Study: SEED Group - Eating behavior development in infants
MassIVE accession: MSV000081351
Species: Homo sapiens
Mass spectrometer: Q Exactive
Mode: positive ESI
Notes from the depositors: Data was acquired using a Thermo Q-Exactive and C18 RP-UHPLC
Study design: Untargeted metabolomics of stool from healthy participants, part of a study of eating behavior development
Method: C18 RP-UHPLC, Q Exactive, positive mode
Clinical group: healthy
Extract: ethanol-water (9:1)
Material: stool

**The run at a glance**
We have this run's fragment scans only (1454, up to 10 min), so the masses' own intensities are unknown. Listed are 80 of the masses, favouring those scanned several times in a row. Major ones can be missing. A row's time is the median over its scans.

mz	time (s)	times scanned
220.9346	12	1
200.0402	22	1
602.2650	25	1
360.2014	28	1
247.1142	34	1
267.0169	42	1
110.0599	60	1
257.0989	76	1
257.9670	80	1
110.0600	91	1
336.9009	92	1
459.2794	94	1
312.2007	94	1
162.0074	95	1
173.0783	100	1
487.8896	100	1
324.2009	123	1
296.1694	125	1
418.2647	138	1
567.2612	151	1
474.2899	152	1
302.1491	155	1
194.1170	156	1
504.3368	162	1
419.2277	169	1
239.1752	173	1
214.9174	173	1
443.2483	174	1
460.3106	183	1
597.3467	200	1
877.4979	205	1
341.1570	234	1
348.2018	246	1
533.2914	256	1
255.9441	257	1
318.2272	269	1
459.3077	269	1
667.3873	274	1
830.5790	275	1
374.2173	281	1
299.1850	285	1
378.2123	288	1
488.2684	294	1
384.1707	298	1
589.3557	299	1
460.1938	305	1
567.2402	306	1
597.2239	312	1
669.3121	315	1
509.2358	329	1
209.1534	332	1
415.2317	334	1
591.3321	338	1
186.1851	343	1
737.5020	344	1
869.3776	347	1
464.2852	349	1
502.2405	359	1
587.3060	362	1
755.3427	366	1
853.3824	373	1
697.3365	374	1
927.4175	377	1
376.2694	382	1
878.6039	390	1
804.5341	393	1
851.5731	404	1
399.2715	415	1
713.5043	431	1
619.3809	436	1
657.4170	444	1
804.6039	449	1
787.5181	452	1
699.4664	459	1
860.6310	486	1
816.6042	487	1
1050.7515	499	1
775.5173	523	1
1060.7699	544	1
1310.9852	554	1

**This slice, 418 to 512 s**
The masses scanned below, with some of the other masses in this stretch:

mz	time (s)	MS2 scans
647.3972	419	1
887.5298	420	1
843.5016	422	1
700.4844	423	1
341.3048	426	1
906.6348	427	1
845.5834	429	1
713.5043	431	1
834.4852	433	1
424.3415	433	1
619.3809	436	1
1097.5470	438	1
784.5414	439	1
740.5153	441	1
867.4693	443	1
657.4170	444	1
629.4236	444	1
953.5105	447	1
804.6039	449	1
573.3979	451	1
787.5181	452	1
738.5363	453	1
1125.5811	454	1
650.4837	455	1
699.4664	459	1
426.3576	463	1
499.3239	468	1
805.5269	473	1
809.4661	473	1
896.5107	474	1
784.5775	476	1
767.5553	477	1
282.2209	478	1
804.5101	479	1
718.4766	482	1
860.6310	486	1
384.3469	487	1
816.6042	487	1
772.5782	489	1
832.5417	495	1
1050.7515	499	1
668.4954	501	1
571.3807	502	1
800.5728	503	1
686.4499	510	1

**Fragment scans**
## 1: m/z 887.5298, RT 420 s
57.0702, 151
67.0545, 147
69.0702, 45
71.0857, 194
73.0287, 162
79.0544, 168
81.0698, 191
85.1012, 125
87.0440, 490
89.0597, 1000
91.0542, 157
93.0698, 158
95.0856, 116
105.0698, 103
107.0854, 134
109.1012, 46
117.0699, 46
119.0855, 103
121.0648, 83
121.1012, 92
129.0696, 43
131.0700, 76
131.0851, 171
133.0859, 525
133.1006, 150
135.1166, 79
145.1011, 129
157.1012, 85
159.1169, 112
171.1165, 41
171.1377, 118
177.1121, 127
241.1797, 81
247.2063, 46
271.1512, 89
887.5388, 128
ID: Fragments with one fitting formula: 159.1169 C12H15+, 157.1012 C12H13+, 145.1011 C11H13+, 135.1166 C10H15+, 131.0851 C10H11+, 121.1012 C9H13+, 119.0855 C9H11+, 107.0854 C8H11+, 105.0698 C8H9+, 95.0856 C7H11+, 93.0698 C7H9+, 91.0542 C7H7+, 89.0597 C4H9O2+, 87.0440 C4H7O2+, 85.1012 C6H13+, 81.0698 C6H9+, 79.0544 C6H7+, 73.0287 C3H5O2+, 71.0857 C5H11+, 67.0545 C5H7+, 57.0702 C4H9+. Commonly read as 91.0542 (benzyl or tropylium), 89.0597 (polyethylene glycol unit), though other structures fit. Formula: undetermined. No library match.

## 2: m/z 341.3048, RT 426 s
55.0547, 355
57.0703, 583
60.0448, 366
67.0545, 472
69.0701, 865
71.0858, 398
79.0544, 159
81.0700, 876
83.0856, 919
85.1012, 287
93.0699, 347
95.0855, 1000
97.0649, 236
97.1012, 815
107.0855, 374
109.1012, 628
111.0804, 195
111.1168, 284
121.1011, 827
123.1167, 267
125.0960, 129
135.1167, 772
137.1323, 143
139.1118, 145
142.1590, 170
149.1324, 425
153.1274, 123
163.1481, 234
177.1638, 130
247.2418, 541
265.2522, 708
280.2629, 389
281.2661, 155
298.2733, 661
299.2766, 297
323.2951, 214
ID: C21H41O3+; most likely C21H40O3 as [M+H]+. No structure assigned.
Candidates for C21H40O3 [M+H]+, with the chance of each: 1,2-dihydroxyhenicos-12-en-4-one, CCCCCCCCC=CCCCCCCCC(=O)CC(O)CO (21%) | none of these (79%)
Annotated peaks: 55.0547 C4H7+ | 57.0703 C4H9+ | 67.0545 C5H7+ | 69.0701 C5H9+ | 71.0858 C5H11+ | 79.0544 C6H7+ | 81.0700 C6H9+ | 83.0856 C6H11+ | 85.1012 C6H13+ | 93.0699 C7H9+ | 95.0855 C7H11+ | 97.0649 C6H9O+ | 97.1012 C7H13+ | 107.0855 C8H11+ | 109.1012 C8H13+ | 111.0804 C7H11O+ | 111.1168 C8H15+ | 121.1011 C9H13+ | 123.1167 C9H15+ | 125.0960 C8H13O+ | 135.1167 C10H15+ | 137.1323 C10H17+ | 139.1118 C9H15O+ | 149.1324 C11H17+ | 153.1274 C10H17O+ | 163.1481 C12H19+ | 177.1638 C13H21+ | 247.2418 C18H31+ | 265.2522 C18H33O+ | 323.2951 C21H39O2+

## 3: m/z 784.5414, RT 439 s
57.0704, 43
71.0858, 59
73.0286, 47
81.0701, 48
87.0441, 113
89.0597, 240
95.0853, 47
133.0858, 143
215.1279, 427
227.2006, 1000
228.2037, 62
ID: C39H78NO14+; most likely C39H74O14 as [M+NH4]+. No structure assigned.
Annotated peaks: 57.0704 C4H9+ | 71.0858 C5H11+ | 73.0286 C3H5O2+ | 81.0701 C6H9+ | 87.0441 C4H7O2+ | 89.0597 C4H9O2+ | 95.0853 C7H11+ | 215.1279 C11H19O4+ | 227.2006 C14H27O2+

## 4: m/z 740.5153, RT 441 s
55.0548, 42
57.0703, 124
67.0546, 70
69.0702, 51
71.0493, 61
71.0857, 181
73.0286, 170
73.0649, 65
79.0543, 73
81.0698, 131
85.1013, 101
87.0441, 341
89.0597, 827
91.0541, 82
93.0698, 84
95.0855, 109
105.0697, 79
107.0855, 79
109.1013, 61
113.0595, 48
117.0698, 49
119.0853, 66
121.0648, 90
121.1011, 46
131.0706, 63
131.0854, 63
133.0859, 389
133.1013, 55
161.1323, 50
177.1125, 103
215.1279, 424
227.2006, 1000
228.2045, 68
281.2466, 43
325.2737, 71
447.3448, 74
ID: C37H74NO13+; most likely C37H70O13 as [M+NH4]+. No structure assigned. A better scan would help confirm this.
Candidates for C37H70O13 [M+NH4]+, with the chance of each: CCCCCCCCCCCC(=O)OCCOCCOCCOCCOCCOCCOCCOCCOC(=O)CCCCCCCC(=O)O (in silico) (12%) | C#CCOCCOCCOCCOCCOCCOCCOCCOCCOCCOCCOCCOC(=O)CCCCCCCCCCC (3%) | none of these (85%)
Annotated peaks: 55.0548 C4H7+ | 57.0703 C4H9+ | 67.0546 C5H7+ | 69.0702 C5H9+ | 71.0493 C4H7O+ | 71.0857 C5H11+ | 73.0286 C3H5O2+ | 73.0649 C4H9O+ | 79.0543 C6H7+ | 81.0698 C6H9+ | 85.1013 C6H13+ | 87.0441 C4H7O2+ | 89.0597 C4H9O2+ | 91.0541 C7H7+ | 93.0698 C7H9+ | 95.0855 C7H11+ | 105.0697 C8H9+ | 107.0855 C8H11+ | 109.1013 C8H13+ | 113.0595 C6H9O2+ | 117.0698 C9H9+ | 119.0853 C9H11+ | 121.0648 C8H9O+ | 121.1011 C9H13+ | 131.0706 C6H11O3+ | 131.0854 C10H11+ | 161.1323 C12H17+ | 177.1125 C8H17O4+ | 215.1279 C11H19O4+ | 227.2006 C14H27O2+ | 281.2466 C18H33O2+ | 325.2737 C20H37O3+

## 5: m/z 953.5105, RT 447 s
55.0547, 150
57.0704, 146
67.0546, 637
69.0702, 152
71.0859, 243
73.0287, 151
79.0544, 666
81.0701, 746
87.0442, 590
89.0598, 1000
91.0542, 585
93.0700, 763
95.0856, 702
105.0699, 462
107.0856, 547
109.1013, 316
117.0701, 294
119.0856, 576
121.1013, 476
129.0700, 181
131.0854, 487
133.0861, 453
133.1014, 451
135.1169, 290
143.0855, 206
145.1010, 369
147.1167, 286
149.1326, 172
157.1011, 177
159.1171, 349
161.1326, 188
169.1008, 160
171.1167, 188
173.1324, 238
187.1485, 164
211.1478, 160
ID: Ion formula probably C47H78NaO18+. This ion alone may not settle the call.
Annotated peaks: 55.0547 C4H7+ | 57.0704 C4H9+ | 67.0546 C5H7+ | 69.0702 C5H9+ | 71.0859 C5H11+ | 73.0287 C3H5O2+ | 79.0544 C6H7+ | 81.0701 C6H9+ | 87.0442 C4H7O2+ | 89.0598 C4H9O2+ | 91.0542 C7H7+ | 93.0700 C7H9+ | 95.0856 C7H11+ | 105.0699 C8H9+ | 107.0856 C8H11+ | 109.1013 C8H13+ | 117.0701 C9H9+ | 119.0856 C9H11+ | 121.1013 C9H13+ | 129.0700 C10H9+ | 131.0854 C10H11+ | 135.1169 C10H15+ | 143.0855 C11H11+ | 145.1010 C11H13+ | 147.1167 C11H15+ | 149.1326 C11H17+ | 157.1011 C12H13+ | 159.1171 C12H15+ | 161.1326 C12H17+ | 169.1008 C13H13+ | 171.1167 C13H15+ | 173.1324 C13H17+ | 187.1485 C14H19+ | 211.1478 C16H19+

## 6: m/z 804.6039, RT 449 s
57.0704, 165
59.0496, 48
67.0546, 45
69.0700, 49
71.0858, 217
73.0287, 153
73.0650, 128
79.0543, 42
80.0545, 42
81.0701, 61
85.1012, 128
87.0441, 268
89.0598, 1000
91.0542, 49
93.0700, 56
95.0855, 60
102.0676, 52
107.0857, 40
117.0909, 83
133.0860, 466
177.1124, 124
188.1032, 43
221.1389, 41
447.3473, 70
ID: C40H86NO14+; most likely C40H82O14 as [M+NH4]+. No structure assigned. Likely class: Organooxygen compounds.
Candidates for C40H82O14 [M+NH4]+, with the chance of each: CCCCCCCCCCCCCCOCCOCCOCCOCCOCCOCCOCCOCCOCCOCCOCCOCCOCCO (51%) | none of these (49%)
Annotated peaks: 57.0704 C4H9+ | 59.0496 C3H7O+ | 67.0546 C5H7+ | 69.0700 C5H9+ | 71.0858 C5H11+ | 73.0287 C3H5O2+ | 73.0650 C4H9O+ | 79.0543 C6H7+ | 81.0701 C6H9+ | 85.1012 C6H13+ | 87.0441 C4H7O2+ | 89.0598 C4H9O2+ | 91.0542 C7H7+ | 93.0700 C7H9+ | 95.0855 C7H11+ | 107.0857 C8H11+ | 117.0909 C6H13O2+ | 177.1124 C8H17O4+ | 221.1389 C10H21O5+

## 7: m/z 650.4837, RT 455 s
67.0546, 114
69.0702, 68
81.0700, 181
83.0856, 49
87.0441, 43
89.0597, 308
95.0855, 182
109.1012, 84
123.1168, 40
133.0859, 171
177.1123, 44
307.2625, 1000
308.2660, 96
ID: C34H68NO10+; most likely C34H64O10 as [M+NH4]+. No structure assigned. Likely class: Fatty Acyls.
Candidates for C34H64O10 [M+NH4]+, with the chance of each: CCCCCC=CCC=CCCCCCCCC(=O)OCCOCCOCCOCCOCCOCCOCCOCCO (in silico) (19%) | none of these (81%)
Annotated peaks: 67.0546 C5H7+ | 69.0702 C5H9+ | 81.0700 C6H9+ | 83.0856 C6H11+ | 87.0441 C4H7O2+ | 95.0855 C7H11+ | 109.1012 C8H13+ | 123.1168 C9H15+ | 307.2625 C20H35O2+

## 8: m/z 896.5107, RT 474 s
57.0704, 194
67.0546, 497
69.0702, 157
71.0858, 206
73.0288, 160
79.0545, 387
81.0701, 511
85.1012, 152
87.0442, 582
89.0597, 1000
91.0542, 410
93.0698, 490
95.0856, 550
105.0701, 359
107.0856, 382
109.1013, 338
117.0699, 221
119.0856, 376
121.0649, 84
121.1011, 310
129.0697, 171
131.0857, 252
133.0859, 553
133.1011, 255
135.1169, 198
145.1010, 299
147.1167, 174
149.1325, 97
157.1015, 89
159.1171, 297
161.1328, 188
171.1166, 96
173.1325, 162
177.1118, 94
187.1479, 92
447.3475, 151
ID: Fragments with one fitting formula: 173.1325 C13H17+, 171.1166 C13H15+, 161.1328 C12H17+, 159.1171 C12H15+, 157.1015 C12H13+, 149.1325 C11H17+, 147.1167 C11H15+, 145.1010 C11H13+, 135.1169 C10H15+, 131.0857 C10H11+, 129.0697 C10H9+, 121.1011 C9H13+, 119.0856 C9H11+, 117.0699 C9H9+, 109.1013 C8H13+, 107.0856 C8H11+, 105.0701 C8H9+, 95.0856 C7H11+, 93.0698 C7H9+, 91.0542 C7H7+, 89.0597 C4H9O2+, 87.0442 C4H7O2+, 85.1012 C6H13+, 81.0701 C6H9+, 79.0545 C6H7+, 73.0288 C3H5O2+, 71.0858 C5H11+, 69.0702 C5H9+, 67.0546 C5H7+, 57.0704 C4H9+. Commonly read as 91.0542 (benzyl or tropylium), 89.0597 (polyethylene glycol unit), though other structures fit. Formula: undetermined. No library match.

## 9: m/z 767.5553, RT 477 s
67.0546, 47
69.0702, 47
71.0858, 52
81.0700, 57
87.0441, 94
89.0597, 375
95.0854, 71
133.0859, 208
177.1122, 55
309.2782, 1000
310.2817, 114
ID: Ion formula probably C40H79O13+.
Candidates for C40H78O13 [M+H]+, with the chance of each: CCCCCCCCC=CCCCCCCCC(=O)OCCOCCOCCOCCOCCOCCOCCOCCOCCOCCOCCO (in silico) (14%) | none of these (86%)
Annotated peaks: 67.0546 C5H7+ | 69.0702 C5H9+ | 71.0858 C5H11+ | 81.0700 C6H9+ | 87.0441 C4H7O2+ | 89.0597 C4H9O2+ | 95.0854 C7H11+ | 177.1122 C8H17O4+ | 309.2782 C20H37O2+

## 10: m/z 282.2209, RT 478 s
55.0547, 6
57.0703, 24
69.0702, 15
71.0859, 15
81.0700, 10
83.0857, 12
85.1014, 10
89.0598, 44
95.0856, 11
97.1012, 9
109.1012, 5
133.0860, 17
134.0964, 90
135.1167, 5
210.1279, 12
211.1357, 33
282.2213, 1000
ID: Composition C20H28N+; not identified further.
Candidates for C20H27N [M+H]+, with the chance of each: DBDPA, CC(C)(C)c1ccc(Nc2ccc(C(C)(C)C)cc2)cc1 (9%) | N-phenyl-4-(2,4,4-trimethylpentan-2-yl)aniline, CC(C)(C)CC(C)(C)c1ccc(Nc2ccccc2)cc1 (5%) | none of these (86%)
Annotated peaks: 55.0547 C4H7+ | 57.0703 C4H9+ | 69.0702 C5H9+ | 71.0859 C5H11+ | 81.0700 C6H9+ | 83.0857 C6H11+ | 85.1014 C6H13+ | 95.0856 C7H11+ | 97.1012 C7H13+ | 109.1012 C8H13+ | 134.0964 C9H12N+ | 135.1167 C10H15+ | 210.1279 C15H16N+ | 211.1357 C15H17N+• | 282.2213 precursor

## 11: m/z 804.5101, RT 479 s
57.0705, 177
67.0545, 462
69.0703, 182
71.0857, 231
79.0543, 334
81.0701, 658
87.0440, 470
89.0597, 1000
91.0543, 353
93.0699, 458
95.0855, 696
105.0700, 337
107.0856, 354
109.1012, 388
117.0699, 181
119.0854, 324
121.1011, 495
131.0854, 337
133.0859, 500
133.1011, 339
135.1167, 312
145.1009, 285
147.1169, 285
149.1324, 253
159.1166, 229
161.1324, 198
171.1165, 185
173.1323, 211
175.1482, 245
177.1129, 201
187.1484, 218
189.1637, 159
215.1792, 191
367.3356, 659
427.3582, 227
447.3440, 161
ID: Level 3: related to the [M+NH4]+ ion of 3-Ara-28-Glc-Bayogenin, CC1(C)CCC2(C(=O)OC3OC(CO)C(O)C(O)C3O)CCC3(C)C(=CCC4C5(C)CC(O)C(OC6OCC(O)C(O)C6O)C(C)(CO)C5CCC43C)C2C1, with +H4 (+4.0313 Da). 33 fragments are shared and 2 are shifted. Ion C41H74NO14+, neutral C41H70O14. The link is tentative.
Annotated peaks: 67.0545 C5H7+ | 69.0703 C5H9+ | 71.0857 C5H11+ | 79.0543 C6H7+ | 81.0701 C6H9+ | 89.0597 C4H9O2+ | 91.0543 C7H7+ | 93.0699 C7H9+ | 95.0855 C7H11+ | 105.0700 C8H9+ | 107.0856 C8H11+ | 109.1012 C8H13+ | 117.0699 C9H9+ | 119.0854 C9H11+ | 121.1011 C9H13+ | 131.0854 C10H11+ | 135.1167 C10H15+ | 145.1009 C11H13+ | 147.1169 C11H15+ | 149.1324 C11H17+ | 159.1166 C12H15+ | 161.1324 C12H17+ | 171.1165 C13H15+ | 173.1323 C13H17+ | 175.1482 C13H19+ | 187.1484 C14H19+ | 189.1637 C14H21+ | 215.1792 C16H23+

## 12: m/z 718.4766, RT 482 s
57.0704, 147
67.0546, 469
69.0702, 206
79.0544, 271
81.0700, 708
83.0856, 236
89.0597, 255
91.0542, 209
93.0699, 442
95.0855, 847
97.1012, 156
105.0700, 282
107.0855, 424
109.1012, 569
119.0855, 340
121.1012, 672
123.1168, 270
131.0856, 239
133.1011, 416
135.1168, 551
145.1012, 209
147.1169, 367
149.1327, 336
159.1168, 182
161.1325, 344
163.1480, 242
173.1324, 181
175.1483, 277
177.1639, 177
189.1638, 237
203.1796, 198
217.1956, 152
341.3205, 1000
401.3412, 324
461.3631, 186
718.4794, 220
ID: C37H68NO12+ fits the precursor's mass; [M+NH4]+ of C37H64O12. Structure not assigned.
Annotated peaks: 57.0704 C4H9+ | 67.0546 C5H7+ | 69.0702 C5H9+ | 79.0544 C6H7+ | 81.0700 C6H9+ | 83.0856 C6H11+ | 89.0597 C4H9O2+ | 91.0542 C7H7+ | 93.0699 C7H9+ | 95.0855 C7H11+ | 97.1012 C7H13+ | 105.0700 C8H9+ | 107.0855 C8H11+ | 109.1012 C8H13+ | 119.0855 C9H11+ | 121.1012 C9H13+ | 123.1168 C9H15+ | 131.0856 C10H11+ | 135.1168 C10H15+ | 145.1012 C11H13+ | 147.1169 C11H15+ | 149.1327 C11H17+ | 159.1168 C12H15+ | 161.1325 C12H17+ | 163.1480 C12H19+ | 173.1324 C13H17+ | 175.1483 C13H19+ | 177.1639 C13H21+ | 189.1638 C14H21+ | 203.1796 C15H23+ | 217.1956 C16H25+ | 341.3205 C25H41+ | 401.3412 C27H45O2+ | 461.3631 C29H49O4+ | 718.4794 precursor

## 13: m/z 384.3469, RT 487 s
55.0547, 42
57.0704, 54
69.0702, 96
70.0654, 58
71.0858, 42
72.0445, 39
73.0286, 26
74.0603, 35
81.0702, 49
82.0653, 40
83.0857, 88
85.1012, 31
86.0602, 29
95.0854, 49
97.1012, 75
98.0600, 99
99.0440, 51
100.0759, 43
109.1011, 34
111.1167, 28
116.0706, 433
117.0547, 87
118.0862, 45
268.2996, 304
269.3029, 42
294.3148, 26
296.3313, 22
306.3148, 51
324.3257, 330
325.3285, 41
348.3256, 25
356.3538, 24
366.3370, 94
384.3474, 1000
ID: C23H46NO3+; most likely C23H45NO3 as [M+H]+. No structure assigned.
Annotated peaks: 55.0547 C4H7+ | 57.0704 C4H9+ | 69.0702 C5H9+ | 70.0654 C4H8N+ | 71.0858 C5H11+ | 72.0445 C3H6NO+ | 73.0286 C3H5O2+ | 74.0603 C3H8NO+ | 81.0702 C6H9+ | 82.0653 C5H8N+ | 83.0857 C6H11+ | 85.1012 C6H13+ | 86.0602 C4H8NO+ | 95.0854 C7H11+ | 97.1012 C7H13+ | 98.0600 C5H8NO+ | 99.0440 C5H7O2+ | 100.0759 C5H10NO+ | 109.1011 C8H13+ | 111.1167 C8H15+ | 116.0706 C5H10NO2+ | 117.0547 C5H9O3+ | 118.0862 C5H12NO2+ | 268.2996 C18H38N+ | 294.3148 C20H40N+ | 296.3313 C20H42N+ | 306.3148 C21H40N+ | 324.3257 C21H42NO+ | 348.3256 C23H42NO+ | 356.3538 C22H46NO2+ | 366.3370 C23H44NO2+ | 384.3474 precursor

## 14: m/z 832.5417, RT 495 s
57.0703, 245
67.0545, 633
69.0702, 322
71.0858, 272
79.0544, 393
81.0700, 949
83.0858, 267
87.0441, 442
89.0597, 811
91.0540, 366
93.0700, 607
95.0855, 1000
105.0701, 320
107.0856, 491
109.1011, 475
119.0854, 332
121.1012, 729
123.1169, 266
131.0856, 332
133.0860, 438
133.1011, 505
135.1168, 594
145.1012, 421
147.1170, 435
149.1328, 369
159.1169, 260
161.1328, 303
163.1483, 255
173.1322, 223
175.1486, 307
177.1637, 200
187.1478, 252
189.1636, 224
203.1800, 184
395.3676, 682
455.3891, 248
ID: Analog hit: 26-(Hexopyranosyloxy)-1,21-dihydroxy-9,19-cyclolanost-24-en-3-yl hexopyranoside | CC(=CCCC(CO)C1CCC2(C)C3CCC4C(C)(C)C(OC5OC(CO)C(O)C(O)C5O)CC(O)C45CC35CCC12C)COC1OC(CO)C(O)C(O)C1O | [M+NH4]+ | delta +16.0313 | +CH4. (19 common, 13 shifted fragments) Formula C43H74O14, [M+NH4]+. Treat the relationship as a lead only.
Annotated peaks: 67.0545 C5H7+ | 69.0702 C5H9+ | 71.0858 C5H11+ | 79.0544 C6H7+ | 81.0700 C6H9+ | 83.0858 C6H11+ | 91.0540 C7H7+ | 93.0700 C7H9+ | 95.0855 C7H11+ | 105.0701 C8H9+ | 107.0856 C8H11+ | 109.1011 C8H13+ | 119.0854 C9H11+ | 121.1012 C9H13+ | 123.1169 C9H15+ | 131.0856 C10H11+ | 135.1168 C10H15+ | 145.1012 C11H13+ | 147.1170 C11H15+ | 149.1328 C11H17+ | 159.1169 C12H15+ | 161.1328 C12H17+ | 163.1483 C12H19+ | 173.1322 C13H17+ | 175.1486 C13H19+ | 177.1637 C13H21+ | 187.1478 C14H19+ | 189.1636 C14H21+ | 203.1800 C15H23+

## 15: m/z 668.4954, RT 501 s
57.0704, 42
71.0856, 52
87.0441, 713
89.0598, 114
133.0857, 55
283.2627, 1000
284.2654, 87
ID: [M+NH4]+ of C34H66O11; a weak lead is CCCCCCCCCCCCCCCCCC(=O)OCCOCCOCCOCCOCCOCCOCCOCC(=O)O or something close to it. Likely class: Carboxylic acids and derivatives. This ion alone may not settle the call.
Annotated peaks: 57.0704 C4H9+ | 71.0856 C5H11+ | 87.0441 C4H7O2+ | 89.0598 C4H9O2+ | 283.2627 C18H35O2+

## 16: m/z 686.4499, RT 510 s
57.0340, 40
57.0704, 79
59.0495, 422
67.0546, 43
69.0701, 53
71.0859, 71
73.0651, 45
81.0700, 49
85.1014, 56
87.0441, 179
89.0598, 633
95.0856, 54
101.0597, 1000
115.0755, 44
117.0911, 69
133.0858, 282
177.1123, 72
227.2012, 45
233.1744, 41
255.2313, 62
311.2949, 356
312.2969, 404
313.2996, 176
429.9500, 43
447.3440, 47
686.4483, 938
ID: Fragments with one fitting formula: 95.0856 C7H11+, 89.0598 C4H9O2+, 87.0441 C4H7O2+, 85.1014 C6H13+, 71.0859 C5H11+, 69.0701 C5H9+, 59.0495 C3H7O+, 57.0704 C4H9+. Commonly read as 89.0598 (polyethylene glycol unit), though other structures fit. Formula: undetermined. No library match.

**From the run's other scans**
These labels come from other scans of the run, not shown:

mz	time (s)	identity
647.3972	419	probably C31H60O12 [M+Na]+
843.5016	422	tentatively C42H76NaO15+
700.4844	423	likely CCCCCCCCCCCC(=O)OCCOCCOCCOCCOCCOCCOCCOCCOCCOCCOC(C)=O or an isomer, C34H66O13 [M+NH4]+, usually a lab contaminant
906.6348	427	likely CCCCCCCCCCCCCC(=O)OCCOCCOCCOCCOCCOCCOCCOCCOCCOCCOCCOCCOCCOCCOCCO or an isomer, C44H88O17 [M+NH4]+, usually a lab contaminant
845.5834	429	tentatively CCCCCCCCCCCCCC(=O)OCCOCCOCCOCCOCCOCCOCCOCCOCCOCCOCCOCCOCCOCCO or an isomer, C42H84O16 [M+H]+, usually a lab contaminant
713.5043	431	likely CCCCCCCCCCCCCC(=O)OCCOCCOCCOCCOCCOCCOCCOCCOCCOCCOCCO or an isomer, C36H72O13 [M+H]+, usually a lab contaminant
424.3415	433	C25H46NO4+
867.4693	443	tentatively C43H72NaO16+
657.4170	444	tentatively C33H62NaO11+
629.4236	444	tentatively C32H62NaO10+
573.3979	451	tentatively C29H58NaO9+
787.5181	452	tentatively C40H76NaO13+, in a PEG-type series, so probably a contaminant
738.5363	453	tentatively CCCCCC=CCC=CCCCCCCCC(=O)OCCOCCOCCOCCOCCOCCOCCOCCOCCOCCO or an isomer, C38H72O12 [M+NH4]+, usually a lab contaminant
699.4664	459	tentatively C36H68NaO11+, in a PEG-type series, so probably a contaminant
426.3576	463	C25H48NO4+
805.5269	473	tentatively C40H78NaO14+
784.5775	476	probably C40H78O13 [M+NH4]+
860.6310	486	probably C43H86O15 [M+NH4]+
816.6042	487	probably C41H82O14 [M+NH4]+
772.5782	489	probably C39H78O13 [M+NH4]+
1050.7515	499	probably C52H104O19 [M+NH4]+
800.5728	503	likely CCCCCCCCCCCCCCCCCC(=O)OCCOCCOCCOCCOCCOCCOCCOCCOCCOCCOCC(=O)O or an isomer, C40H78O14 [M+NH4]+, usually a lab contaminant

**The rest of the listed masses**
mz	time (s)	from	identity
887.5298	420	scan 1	unassigned
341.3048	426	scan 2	probably C21H40O3 [M+H]+
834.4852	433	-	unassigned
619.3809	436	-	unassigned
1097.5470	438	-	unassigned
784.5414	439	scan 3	probably C39H74O14 [M+NH4]+
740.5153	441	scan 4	probably C37H70O13 [M+NH4]+
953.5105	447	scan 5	tentatively C47H78NaO18+
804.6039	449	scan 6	probably C40H82O14 [M+NH4]+
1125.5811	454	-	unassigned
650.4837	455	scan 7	probably C34H64O10 [M+NH4]+
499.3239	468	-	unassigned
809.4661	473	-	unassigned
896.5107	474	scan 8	unassigned
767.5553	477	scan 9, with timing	probably [M+H]+ of the molecule that gives 784.5775 (C40H78O13)
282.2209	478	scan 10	C20H28N+
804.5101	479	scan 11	probably C41H70O14 [M+NH4]+
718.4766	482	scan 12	probably C37H64O12 [M+NH4]+
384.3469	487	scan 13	probably C23H45NO3 [M+H]+
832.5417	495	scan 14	probably C43H74O14 [M+NH4]+
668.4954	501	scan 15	tentatively CCCCCCCCCCCCCCCCCC(=O)OCCOCCOCCOCCOCCOCCOCCOCC(=O)O or an isomer, C34H66O11 [M+NH4]+, usually a lab contaminant
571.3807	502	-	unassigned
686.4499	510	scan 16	unassigned

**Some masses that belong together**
- At 476 s, 2 masses probably come from one molecule, C40H78O13: 784.5775 [M+NH4]+ and 767.5553 [M+H]+.